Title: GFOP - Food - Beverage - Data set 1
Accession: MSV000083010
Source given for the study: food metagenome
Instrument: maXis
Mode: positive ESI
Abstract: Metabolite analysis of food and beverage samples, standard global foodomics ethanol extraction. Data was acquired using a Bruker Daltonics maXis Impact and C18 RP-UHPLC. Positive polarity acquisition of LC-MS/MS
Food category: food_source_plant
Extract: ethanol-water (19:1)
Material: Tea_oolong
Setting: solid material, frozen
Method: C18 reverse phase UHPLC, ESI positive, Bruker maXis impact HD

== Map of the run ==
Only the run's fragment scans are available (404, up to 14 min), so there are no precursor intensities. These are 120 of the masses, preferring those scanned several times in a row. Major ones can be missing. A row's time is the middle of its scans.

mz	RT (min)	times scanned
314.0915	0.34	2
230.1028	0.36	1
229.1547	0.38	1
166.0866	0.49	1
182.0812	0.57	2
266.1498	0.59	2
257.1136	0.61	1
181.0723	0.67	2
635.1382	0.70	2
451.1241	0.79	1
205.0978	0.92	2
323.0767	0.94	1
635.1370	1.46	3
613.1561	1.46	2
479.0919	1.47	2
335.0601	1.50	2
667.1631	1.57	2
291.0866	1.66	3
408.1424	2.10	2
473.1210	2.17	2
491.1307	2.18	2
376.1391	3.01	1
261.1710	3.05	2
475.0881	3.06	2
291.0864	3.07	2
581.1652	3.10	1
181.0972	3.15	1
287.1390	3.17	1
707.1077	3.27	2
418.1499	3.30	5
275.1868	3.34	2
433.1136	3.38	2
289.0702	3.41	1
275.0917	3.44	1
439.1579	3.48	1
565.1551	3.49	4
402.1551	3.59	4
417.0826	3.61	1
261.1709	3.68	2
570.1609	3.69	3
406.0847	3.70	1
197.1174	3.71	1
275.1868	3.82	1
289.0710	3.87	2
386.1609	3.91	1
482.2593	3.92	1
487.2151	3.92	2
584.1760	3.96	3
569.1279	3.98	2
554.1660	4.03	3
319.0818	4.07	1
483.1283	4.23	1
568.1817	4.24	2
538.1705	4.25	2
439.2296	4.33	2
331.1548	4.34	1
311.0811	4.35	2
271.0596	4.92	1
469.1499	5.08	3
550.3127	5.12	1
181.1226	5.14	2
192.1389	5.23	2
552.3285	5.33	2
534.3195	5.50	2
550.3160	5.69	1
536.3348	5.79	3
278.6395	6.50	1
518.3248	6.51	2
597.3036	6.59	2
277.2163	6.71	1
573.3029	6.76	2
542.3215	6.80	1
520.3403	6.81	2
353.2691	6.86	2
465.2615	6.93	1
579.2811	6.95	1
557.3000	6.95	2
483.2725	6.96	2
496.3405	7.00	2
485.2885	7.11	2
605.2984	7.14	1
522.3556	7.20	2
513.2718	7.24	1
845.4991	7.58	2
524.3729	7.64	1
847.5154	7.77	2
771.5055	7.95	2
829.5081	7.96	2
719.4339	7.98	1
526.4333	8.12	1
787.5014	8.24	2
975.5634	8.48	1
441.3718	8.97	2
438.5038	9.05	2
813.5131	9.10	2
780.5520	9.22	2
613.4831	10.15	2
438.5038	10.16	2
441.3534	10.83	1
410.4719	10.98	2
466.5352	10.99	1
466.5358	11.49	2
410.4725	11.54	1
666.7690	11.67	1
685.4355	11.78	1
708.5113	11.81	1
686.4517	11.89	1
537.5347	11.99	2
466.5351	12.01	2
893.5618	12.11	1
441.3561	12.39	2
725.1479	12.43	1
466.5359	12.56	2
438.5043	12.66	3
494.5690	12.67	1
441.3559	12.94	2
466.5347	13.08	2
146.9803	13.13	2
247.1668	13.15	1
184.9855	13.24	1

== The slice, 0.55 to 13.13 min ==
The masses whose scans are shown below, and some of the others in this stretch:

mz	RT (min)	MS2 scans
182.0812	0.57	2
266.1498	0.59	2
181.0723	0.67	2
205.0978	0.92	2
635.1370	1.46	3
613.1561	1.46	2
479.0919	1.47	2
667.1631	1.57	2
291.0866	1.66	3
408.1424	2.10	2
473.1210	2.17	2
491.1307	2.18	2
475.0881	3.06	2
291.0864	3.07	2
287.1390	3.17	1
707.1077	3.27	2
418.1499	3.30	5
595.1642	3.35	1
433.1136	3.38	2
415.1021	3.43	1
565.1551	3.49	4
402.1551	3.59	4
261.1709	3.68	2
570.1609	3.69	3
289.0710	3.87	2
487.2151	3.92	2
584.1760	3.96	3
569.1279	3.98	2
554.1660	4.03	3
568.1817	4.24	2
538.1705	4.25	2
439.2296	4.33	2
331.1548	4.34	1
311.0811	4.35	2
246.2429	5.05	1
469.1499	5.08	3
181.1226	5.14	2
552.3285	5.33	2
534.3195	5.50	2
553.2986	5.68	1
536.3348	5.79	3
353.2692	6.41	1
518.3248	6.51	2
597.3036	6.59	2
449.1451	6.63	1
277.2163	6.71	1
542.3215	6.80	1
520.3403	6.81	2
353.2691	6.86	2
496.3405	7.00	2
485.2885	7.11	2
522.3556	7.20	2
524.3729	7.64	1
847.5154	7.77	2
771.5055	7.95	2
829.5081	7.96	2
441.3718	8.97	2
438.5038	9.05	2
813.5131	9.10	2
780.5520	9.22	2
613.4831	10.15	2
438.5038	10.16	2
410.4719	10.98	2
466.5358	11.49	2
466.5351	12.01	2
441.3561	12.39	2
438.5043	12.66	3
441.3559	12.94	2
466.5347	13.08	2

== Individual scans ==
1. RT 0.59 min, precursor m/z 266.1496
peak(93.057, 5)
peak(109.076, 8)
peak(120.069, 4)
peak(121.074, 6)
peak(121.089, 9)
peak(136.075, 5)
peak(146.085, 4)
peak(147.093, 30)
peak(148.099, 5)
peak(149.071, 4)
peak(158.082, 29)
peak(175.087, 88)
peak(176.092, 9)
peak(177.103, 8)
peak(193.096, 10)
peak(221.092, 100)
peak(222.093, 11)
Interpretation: Neutral losses: C2H7N to 221.092, C3H9NO2 to 175.087. Fragments with one fitting formula: 158.082 C7H12NO3+, 109.076 C6H9N2+. Formula: undetermined. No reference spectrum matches.

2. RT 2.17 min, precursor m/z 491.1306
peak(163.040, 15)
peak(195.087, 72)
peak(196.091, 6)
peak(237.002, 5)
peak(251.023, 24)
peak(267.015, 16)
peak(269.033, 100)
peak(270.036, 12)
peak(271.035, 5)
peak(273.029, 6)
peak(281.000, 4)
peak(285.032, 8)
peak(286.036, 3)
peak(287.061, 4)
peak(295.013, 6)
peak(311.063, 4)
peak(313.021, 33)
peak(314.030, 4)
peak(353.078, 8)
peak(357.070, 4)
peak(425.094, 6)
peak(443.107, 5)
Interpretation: Formula: undetermined. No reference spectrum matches.

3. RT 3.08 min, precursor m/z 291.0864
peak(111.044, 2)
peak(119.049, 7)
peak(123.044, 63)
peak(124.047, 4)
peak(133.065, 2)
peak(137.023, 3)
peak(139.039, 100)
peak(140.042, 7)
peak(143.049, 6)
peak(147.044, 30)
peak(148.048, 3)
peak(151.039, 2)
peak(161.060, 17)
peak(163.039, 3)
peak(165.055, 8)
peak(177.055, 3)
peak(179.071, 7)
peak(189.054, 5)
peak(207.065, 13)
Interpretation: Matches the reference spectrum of epicatechin. Formula C15H14O6, ion [M+H]+, structure Oc1cc(O)c2c(c1)OC(c1ccc(O)c(O)c1)C(O)C2. Alternative with the same formula: 3`,4,4`,5,7-Pentahydroxyflavan (Oc1cc(O)c2c(c1)OC(c1ccc(O)c(O)c1)CC2O).
Assigned peaks: 207.065 = C11H11O4+; 189.054 = C11H9O3+; 179.071 = C10H11O3+; 177.055 = C10H9O3+; 165.055 = C9H9O3+; 163.039 = C9H7O3+; 161.060 = C10H9O2+; 151.039 = C8H7O3+; 147.044 = C9H7O2+; 143.049 = C10H7O+; 139.039 = C7H7O3+; 137.023 = C7H5O3+; 133.065 = C9H9O+; 123.044 = C7H7O2+; 119.049 = C8H7O+; 111.044 = C6H7O2+

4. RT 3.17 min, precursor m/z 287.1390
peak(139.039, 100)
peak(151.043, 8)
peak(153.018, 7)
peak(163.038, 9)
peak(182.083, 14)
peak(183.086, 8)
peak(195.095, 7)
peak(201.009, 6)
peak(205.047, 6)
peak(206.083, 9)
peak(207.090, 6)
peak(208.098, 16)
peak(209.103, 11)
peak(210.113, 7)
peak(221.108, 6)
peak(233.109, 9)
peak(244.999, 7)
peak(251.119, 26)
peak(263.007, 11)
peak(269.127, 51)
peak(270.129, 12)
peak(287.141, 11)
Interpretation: Ion formula C16H19N2O3+; adduct and structure open.
Assigned peaks: 287.141 = C16H19N2O3+ precursor; 251.119 = C16H15N2O+; 221.108 = C15H13N2+; 210.113 = C11H16NO3+; 208.098 = C11H14NO3+; 182.083 = C12H10N2+•; 163.038 = C9H7O3+; 139.039 = C7H7O3+
Candidates for C16H18N2O3 [M+H]+, with the chance of each: Pilosine, Cn1cncc1CC1COC(=O)C1C(O)c1ccccc1 27%; CC(O)C(O)CC(O)c1nccc2c1[nH]c1ccccc12 5%; none of these 68%

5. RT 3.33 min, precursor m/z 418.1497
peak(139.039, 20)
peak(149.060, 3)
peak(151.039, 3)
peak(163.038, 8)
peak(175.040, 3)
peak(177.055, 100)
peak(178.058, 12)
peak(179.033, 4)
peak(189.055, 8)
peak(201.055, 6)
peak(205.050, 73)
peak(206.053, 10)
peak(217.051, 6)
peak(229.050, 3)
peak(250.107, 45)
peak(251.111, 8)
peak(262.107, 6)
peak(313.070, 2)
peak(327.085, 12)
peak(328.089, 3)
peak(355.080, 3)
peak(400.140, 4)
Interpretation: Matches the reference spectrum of N-ethyl-2-pyrrolidinone substituted flavan-3-ols (three hydroxy groups on B-ring). Formula C21H23NO8, ion [M+H]+, structure CCN1C(=O)CCC1c1c(O)cc(O)c2c1OC(c1cc(O)c(O)c(O)c1)C(O)C2.
Assigned peaks: 250.107 = C13H16NO4+; 217.051 = C12H9O4+; 205.050 = C11H9O4+; 201.055 = C12H9O3+; 189.055 = C11H9O3+; 177.055 = C10H9O3+; 139.039 = C7H7O3+

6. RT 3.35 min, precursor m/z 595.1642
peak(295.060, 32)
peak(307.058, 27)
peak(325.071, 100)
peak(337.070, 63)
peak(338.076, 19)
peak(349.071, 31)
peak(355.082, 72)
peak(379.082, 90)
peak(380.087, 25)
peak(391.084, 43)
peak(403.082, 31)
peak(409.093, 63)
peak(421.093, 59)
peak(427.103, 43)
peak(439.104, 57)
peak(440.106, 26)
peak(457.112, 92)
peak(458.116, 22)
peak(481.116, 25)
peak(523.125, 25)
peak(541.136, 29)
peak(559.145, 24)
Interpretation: [M+H]+ of Vicenin 2 (C27H30O15); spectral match. O=c1cc(-c2ccc(O)cc2)oc2c(C3OC(CO)C(O)C(O)C3O)c(O)c(C3OC(CO)C(O)C(O)C3O)c(O)c12 The isomer 5,7-dihydroxy-3-(4-hydroxyphenyl)-6,8-bis[3,4,5-trihydroxy-6-(hydroxymethyl)oxan-2-yl]chromen-4-one (O=c1c(-c2ccc(O)cc2)coc2c(C3OC(CO)C(O)C(O)C3O)c(O)c(C3OC(CO)C(O)C(O)C3O)c(O)c12) fits about as well.
Assigned peaks: 559.145 = C27H27O13+; 541.136 = C27H25O12+; 523.125 = C27H23O11+; 481.116 = C25H21O10+; 457.112 = C23H21O10+; 427.103 = C22H19O9+; 355.082 = C19H15O7+; 337.070 = C19H13O6+; 325.071 = C18H13O6+; 295.060 = C17H11O5+

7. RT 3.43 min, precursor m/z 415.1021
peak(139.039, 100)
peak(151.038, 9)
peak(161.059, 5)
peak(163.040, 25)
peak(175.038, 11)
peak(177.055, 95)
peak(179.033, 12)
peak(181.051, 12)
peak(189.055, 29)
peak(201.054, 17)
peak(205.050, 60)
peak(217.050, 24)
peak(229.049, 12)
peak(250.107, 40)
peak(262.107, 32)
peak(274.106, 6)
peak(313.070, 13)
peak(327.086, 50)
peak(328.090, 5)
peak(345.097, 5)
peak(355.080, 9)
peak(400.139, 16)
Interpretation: Ion formula probably C21H19O9+.
Assigned peaks: 355.080 = C19H15O7+; 345.097 = C18H17O7+; 327.086 = C18H15O6+; 313.070 = C17H13O6+; 229.049 = C13H9O4+; 217.050 = C12H9O4+; 205.050 = C11H9O4+; 201.054 = C12H9O3+; 189.055 = C11H9O3+; 181.051 = C9H9O4+; 177.055 = C10H9O3+; 175.038 = C10H7O3+; 163.040 = C9H7O3+; 161.059 = C10H9O2+; 151.038 = C8H7O3+; 139.039 = C7H7O3+

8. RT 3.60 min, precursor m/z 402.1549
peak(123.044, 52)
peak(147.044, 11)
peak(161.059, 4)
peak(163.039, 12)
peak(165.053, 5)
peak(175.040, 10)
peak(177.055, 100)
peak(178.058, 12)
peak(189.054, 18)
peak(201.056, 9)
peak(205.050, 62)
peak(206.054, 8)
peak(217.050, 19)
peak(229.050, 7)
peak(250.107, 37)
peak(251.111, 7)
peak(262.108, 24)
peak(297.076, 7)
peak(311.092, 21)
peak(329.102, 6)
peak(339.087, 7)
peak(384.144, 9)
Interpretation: Formula C21H23NO7, ion [M+H]+. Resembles Puerins I-IV (CCN1C(=O)CCC1c1c(O)cc(O)c2c1OC(c1ccc(O)c(O)c1)C(O)C2) but not peak for peak; possibly an isomer.
Assigned peaks: 384.144 = C21H22NO6+; 311.092 = C18H15O5+; 262.108 = C14H16NO4+; 250.107 = C13H16NO4+; 205.050 = C11H9O4+; 189.054 = C11H9O3+; 177.055 = C10H9O3+; 175.040 = C10H7O3+; 163.039 = C9H7O3+; 123.044 = C7H7O2+

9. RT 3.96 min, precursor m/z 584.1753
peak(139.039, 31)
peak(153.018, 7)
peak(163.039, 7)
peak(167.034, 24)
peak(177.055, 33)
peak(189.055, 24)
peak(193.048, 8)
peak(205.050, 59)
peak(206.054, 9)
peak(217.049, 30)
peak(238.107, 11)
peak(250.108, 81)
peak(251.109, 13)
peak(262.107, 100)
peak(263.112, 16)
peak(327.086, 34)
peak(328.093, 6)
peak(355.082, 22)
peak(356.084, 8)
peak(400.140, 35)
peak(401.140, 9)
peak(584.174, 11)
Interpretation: Ion C29H30NO12+, likely [M+H]+ of C29H29NO12; structure open.
Assigned peaks: 584.174 = C29H30NO12+ precursor; 401.140 = C25H21O5+; 400.140 = C21H22NO7+; 355.082 = C19H15O7+; 327.086 = C18H15O6+; 262.107 = C14H16NO4+; 250.108 = C13H16NO4+; 238.107 = C12H16NO4+; 217.049 = C12H9O4+; 205.050 = C11H9O4+; 189.055 = C11H9O3+; 177.055 = C10H9O3+; 167.034 = C8H7O4+; 163.039 = C9H7O3+; 153.018 = C7H5O4+; 139.039 = C7H7O3+

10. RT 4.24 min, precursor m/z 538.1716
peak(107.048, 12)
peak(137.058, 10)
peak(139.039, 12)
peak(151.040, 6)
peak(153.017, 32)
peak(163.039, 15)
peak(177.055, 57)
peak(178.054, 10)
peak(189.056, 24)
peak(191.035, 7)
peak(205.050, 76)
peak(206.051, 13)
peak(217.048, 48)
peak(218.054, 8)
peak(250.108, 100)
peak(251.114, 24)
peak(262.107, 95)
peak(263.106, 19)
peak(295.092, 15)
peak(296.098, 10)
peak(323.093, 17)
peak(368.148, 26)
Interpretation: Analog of Purines V-VIII gallate (CCN1C(=O)CCC1c1c(O)cc(O)c2c1OC(c1cc(O)c(O)c(O)c1)C(OC(=O)c1cc(O)c(O)c(O)c1)C2); mass difference -31.9898, -O2. 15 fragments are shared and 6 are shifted. That gives C28H27NO10 ([M+H]+). Likely change: two oxygens fewer. The formula is firmer than the structure.
Assigned peaks: 368.148 = C21H22NO5+; 323.093 = C19H15O5+; 262.107 = C14H16NO4+; 250.108 = C13H16NO4+; 205.050 = C11H9O4+; 177.055 = C10H9O3+; 163.039 = C9H7O3+; 139.039 = C7H7O3+

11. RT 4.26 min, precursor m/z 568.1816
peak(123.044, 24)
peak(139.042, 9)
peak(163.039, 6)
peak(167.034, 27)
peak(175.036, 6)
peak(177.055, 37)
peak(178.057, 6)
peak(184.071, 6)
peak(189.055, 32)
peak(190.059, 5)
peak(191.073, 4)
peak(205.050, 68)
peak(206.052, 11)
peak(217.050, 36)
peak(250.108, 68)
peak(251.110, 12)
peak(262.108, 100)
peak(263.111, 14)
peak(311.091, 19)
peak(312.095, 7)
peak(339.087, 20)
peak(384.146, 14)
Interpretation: Ion formula probably C29H30NO11+.
Assigned peaks: 384.146 = C21H22NO6+; 339.087 = C19H15O6+; 311.091 = C18H15O5+; 262.108 = C14H16NO4+; 250.108 = C13H16NO4+; 217.050 = C12H9O4+; 205.050 = C11H9O4+; 189.055 = C11H9O3+; 177.055 = C10H9O3+; 167.034 = C8H7O4+; 163.039 = C9H7O3+; 123.044 = C7H7O2+

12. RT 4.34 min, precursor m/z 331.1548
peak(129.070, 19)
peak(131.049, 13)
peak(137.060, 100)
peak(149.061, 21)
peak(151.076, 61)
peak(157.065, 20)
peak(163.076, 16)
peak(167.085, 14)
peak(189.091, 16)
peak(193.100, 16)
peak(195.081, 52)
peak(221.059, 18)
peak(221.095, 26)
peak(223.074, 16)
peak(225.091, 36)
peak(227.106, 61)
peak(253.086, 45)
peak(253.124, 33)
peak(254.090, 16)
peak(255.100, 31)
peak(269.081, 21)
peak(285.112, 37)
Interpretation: Ion formula C19H23O5+; adduct and structure open.
Assigned peaks: 285.112 = C17H17O4+; 269.081 = C16H13O4+; 253.124 = C17H17O2+; 253.086 = C16H13O3+; 227.106 = C15H15O2+; 225.091 = C15H13O2+; 195.081 = C14H11O+; 189.091 = C12H13O2+; 163.076 = C10H11O2+; 157.065 = C11H9O+; 151.076 = C9H11O2+; 149.061 = C9H9O2+; 137.060 = C8H9O2+; 131.049 = C9H7O+; 129.070 = C10H9+

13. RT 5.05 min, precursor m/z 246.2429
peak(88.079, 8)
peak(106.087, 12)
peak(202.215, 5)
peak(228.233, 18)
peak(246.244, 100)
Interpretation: Ion formula C14H32NO2+; adduct and structure open.
Assigned peaks: 246.244 = C14H32NO2+ precursor; 228.233 = C14H30NO+; 106.087 = C4H12NO2+
Candidates, with the chance of each: 2-[decyl(2-hydroxyethyl)amino]ethanol, CCCCCCCCCCN(CCO)CCO as [M+H]+ 16%; Myristic acid, CCCCCCCCCCCCCC(=O)O as [M+NH4]+ 6%; none of these 78%

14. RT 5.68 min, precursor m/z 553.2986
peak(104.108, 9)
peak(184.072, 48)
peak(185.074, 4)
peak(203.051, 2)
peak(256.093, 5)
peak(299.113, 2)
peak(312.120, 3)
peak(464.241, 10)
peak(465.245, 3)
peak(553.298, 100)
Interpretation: Formula: undetermined. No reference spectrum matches.

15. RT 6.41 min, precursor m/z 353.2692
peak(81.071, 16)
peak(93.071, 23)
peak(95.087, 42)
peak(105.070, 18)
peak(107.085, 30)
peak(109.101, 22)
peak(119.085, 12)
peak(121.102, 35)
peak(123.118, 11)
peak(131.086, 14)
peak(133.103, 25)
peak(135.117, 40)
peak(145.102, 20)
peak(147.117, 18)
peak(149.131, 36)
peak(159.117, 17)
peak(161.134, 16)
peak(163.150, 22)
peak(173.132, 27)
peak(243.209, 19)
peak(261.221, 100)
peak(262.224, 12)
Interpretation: Ion formula C21H37O4+; adduct and structure open. Likely class: Fatty Acyls.
Assigned peaks: 261.221 = C18H29O+; 173.132 = C13H17+; 159.117 = C12H15+; 147.117 = C11H15+; 145.102 = C11H13+; 135.117 = C10H15+; 131.086 = C10H11+; 123.118 = C9H15+; 121.102 = C9H13+; 109.101 = C8H13+; 107.085 = C8H11+; 105.070 = C8H9+; 93.071 = C7H9+

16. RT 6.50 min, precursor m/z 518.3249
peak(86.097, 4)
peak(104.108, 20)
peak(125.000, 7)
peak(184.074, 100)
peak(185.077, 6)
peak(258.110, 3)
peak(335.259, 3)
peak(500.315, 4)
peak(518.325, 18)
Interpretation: LPC 18:3, C26H48NO7P, [M+H]+; lysophosphatidylcholine by its class-specific fragments. The chain is known only by its carbons and double bonds.
Assigned peaks: 518.325 = C26H49NO7P+ precursor; 184.074 = C5H15NO4P+; 125.000 = C2H6O4P+; 104.108 = C5H14NO+

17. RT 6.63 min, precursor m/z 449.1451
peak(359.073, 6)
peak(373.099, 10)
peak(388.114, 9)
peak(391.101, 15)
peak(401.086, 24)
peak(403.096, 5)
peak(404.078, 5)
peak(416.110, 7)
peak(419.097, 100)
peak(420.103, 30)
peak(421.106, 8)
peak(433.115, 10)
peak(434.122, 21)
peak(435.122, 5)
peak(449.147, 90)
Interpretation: Ion C22H25O10+, likely [M+H]+ of C22H24O10; structure open.
Assigned peaks: 449.147 = C22H25O10+ precursor; 434.122 = C21H22O10+•; 433.115 = C21H21O10+; 419.097 = C20H19O10+; 401.086 = C20H17O9+; 391.101 = C19H19O9+
Candidates for C22H24O10 [M+H]+, with the chance of each: 3'-Hydroxy-3,5,6,7,8,4',5'-heptamethoxyflavone, COc1cc(-c2oc3c(OC)c(OC)c(OC)c(OC)c3c(=O)c2OC)cc(O)c1OC 8%; COc1cc(OC)c2c(=O)c(O)c(-c3c(OC)c(OC)c(OC)c(OC)c3OC)oc2c1 8%; Agehoustin C, COc1cc(-c2cc(=O)c3c(OC)c(OC)c(OC)c(OC)c3o2)c(OC)c(O)c1OC 5%; none of these 79%

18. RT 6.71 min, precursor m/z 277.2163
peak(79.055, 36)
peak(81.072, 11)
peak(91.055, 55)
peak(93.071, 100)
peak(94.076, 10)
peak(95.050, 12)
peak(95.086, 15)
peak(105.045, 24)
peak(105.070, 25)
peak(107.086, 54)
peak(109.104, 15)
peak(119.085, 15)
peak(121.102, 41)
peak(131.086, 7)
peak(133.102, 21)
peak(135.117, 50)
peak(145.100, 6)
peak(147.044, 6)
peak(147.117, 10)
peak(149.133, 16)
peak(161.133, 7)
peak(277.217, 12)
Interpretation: Ion formula C18H29O2+; adduct and structure open. May be an in-source fragment.
Assigned peaks: 277.217 = C18H29O2+ precursor; 161.133 = C12H17+; 149.133 = C11H17+; 147.117 = C11H15+; 135.117 = C10H15+; 133.102 = C10H13+; 131.086 = C10H11+; 121.102 = C9H13+; 119.085 = C9H11+; 107.086 = C8H11+; 105.070 = C8H9+; 95.086 = C7H11+; 95.050 = C6H7O+; 93.071 = C7H9+; 91.055 = C7H7+; 79.055 = C6H7+

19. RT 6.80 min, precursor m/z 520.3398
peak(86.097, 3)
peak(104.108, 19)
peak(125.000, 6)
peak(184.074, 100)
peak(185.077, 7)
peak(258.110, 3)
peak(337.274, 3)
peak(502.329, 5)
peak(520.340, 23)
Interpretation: [M+H]+ of LPC 18:2, C26H50NO7P (rule-based lipid annotation).
Assigned peaks: 520.340 = C26H51NO7P+ precursor; 502.329 = C26H49NO6P+; 184.074 = C5H15NO4P+; 125.000 = C2H6O4P+; 104.108 = C5H14NO+

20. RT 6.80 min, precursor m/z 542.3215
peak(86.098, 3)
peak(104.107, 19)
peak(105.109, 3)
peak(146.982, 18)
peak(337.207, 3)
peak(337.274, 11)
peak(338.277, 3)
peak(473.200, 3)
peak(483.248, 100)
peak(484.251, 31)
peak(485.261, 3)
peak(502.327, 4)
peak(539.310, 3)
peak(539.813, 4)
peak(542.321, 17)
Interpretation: Comes out with scan 19, and together they fit one molecule, C26H50NO7P, as [M+H]+ there and [M+Na]+ here. So this ion is probably C26H50NNaO7P+.
Assigned peaks: 542.321 = C26H50NNaO7P+ precursor; 483.248 = C23H41NaO7P+; 337.274 = C21H37O3+; 146.982 = C2H5NaO4P+; 104.107 = C5H14NO+

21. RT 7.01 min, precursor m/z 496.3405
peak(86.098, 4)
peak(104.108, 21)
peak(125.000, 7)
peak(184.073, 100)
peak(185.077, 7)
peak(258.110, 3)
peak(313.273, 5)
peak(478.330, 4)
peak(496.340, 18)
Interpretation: Lipid: LPC 16:0 (C24H50NO7P, [M+H]+).
Assigned peaks: 496.340 = C24H51NO7P+ precursor; 478.330 = C24H49NO6P+; 313.273 = C19H37O3+; 184.073 = C5H15NO4P+; 125.000 = C2H6O4P+; 104.108 = C5H14NO+

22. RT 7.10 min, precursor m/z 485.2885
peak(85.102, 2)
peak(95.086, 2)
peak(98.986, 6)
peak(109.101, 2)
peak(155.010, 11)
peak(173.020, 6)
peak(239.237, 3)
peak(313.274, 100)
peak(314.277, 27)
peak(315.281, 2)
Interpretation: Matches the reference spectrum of LPG 16:0: C22H45O9P, ion [M+H]+.
Assigned peaks: 313.274 = C19H37O3+; 239.237 = C16H31O+; 173.020 = C3H10O6P+; 155.010 = C3H8O5P+; 109.101 = C8H13+

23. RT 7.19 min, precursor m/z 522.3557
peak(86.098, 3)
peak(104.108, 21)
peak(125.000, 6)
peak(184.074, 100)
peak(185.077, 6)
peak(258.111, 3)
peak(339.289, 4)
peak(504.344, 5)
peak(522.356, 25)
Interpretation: Lipid: LPC 18:1 (C26H52NO7P, [M+H]+).
Assigned peaks: 522.356 = C26H53NO7P+ precursor; 504.344 = C26H51NO6P+; 339.289 = C21H39O3+; 184.074 = C5H15NO4P+; 125.000 = C2H6O4P+; 104.108 = C5H14NO+

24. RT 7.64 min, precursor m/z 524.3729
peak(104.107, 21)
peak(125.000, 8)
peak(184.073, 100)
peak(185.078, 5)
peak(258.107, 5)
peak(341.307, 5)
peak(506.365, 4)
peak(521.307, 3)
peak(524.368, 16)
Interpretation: Level 3: LPC 18:0 | C26H54NO7P | [M+H]+.
Assigned peaks: 524.368 = C26H55NO7P+ precursor; 184.073 = C5H15NO4P+; 125.000 = C2H6O4P+; 104.107 = C5H14NO+

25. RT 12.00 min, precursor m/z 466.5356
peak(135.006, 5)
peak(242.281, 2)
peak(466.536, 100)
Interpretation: Ion formula probably C32H68N+. This scan alone may not settle the call.

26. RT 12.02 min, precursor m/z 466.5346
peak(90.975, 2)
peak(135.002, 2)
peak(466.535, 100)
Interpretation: Ion formula probably C32H68N+. This scan alone may not settle the call.

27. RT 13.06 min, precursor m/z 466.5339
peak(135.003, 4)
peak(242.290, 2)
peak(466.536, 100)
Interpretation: Ion formula C32H68N+; adduct and structure open. This scan alone may not settle the call.

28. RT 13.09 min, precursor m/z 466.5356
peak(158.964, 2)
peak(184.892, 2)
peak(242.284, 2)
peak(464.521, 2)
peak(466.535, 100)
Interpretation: Ion formula C32H68N+; adduct and structure open.

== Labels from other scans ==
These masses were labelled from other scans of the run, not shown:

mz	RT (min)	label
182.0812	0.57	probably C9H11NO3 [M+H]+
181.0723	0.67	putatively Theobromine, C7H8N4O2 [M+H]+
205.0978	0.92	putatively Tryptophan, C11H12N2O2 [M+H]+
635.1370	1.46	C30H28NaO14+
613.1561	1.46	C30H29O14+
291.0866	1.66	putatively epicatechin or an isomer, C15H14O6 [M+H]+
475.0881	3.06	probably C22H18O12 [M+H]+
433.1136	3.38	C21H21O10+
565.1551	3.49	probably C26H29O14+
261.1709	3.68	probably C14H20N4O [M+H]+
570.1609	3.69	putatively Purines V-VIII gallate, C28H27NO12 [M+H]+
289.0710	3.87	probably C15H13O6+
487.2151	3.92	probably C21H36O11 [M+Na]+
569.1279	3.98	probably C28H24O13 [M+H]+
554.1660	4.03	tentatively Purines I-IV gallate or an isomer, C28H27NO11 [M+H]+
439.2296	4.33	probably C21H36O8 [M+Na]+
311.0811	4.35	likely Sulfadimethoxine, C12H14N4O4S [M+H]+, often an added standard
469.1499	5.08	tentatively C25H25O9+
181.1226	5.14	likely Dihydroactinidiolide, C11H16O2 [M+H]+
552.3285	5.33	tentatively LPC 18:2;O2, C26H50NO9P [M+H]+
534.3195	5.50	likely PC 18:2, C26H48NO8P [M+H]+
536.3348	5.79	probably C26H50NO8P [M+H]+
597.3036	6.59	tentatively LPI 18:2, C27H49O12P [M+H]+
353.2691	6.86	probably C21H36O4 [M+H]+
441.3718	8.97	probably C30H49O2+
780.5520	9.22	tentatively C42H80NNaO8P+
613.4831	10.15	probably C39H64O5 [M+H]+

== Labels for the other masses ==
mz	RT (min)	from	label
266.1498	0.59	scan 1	unknown
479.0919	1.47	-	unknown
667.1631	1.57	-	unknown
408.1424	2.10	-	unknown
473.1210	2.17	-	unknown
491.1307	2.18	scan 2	unknown
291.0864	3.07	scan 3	putatively epicatechin or an isomer, C15H14O6 [M+H]+
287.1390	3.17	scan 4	C16H19N2O3+
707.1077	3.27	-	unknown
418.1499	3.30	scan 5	putatively N-ethyl-2-pyrrolidinone substituted flavan-3-ols (three hydroxy groups on B-ring), C21H23NO8 [M+H]+
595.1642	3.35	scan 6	putatively Vicenin 2 or an isomer, C27H30O15 [M+H]+
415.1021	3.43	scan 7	tentatively C21H19O9+
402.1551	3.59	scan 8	tentatively Puerins I-IV or an isomer, C21H23NO7 [M+H]+
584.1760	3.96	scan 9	probably C29H29NO12 [M+H]+
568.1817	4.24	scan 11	tentatively C29H30NO11+
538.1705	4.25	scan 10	probably C28H27NO10 [M+H]+
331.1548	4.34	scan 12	C19H23O5+
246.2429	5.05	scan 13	C14H32NO2+
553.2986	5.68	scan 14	unknown
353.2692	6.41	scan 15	C21H37O4+
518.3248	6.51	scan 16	LPC 18:3, C26H48NO7P [M+H]+
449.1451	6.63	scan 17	probably C22H24O10 [M+H]+
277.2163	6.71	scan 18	C18H29O2+
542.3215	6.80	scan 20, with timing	probably [M+Na]+ of the molecule that gives 520.3403 (LPC 18:2)
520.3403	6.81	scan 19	LPC 18:2, C26H50NO7P [M+H]+
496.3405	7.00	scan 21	LPC 16:0, C24H50NO7P [M+H]+
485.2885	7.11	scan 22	putatively LPG 16:0, C22H45O9P [M+H]+
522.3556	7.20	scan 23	LPC 18:1, C26H52NO7P [M+H]+
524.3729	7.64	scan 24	LPC 18:0, C26H54NO7P [M+H]+
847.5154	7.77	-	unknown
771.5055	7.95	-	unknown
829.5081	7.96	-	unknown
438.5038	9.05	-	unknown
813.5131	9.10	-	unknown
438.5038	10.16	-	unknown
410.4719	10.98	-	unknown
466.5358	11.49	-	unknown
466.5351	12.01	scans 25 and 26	tentatively C32H68N+
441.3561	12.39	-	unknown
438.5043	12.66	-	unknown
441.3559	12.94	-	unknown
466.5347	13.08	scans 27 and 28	probably C32H68N+

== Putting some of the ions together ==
- At 6.81 min, 2 masses probably come from one molecule, LPC 18:2 (C26H50NO7P): 520.3403 [M+H]+ and 542.3215 [M+Na]+.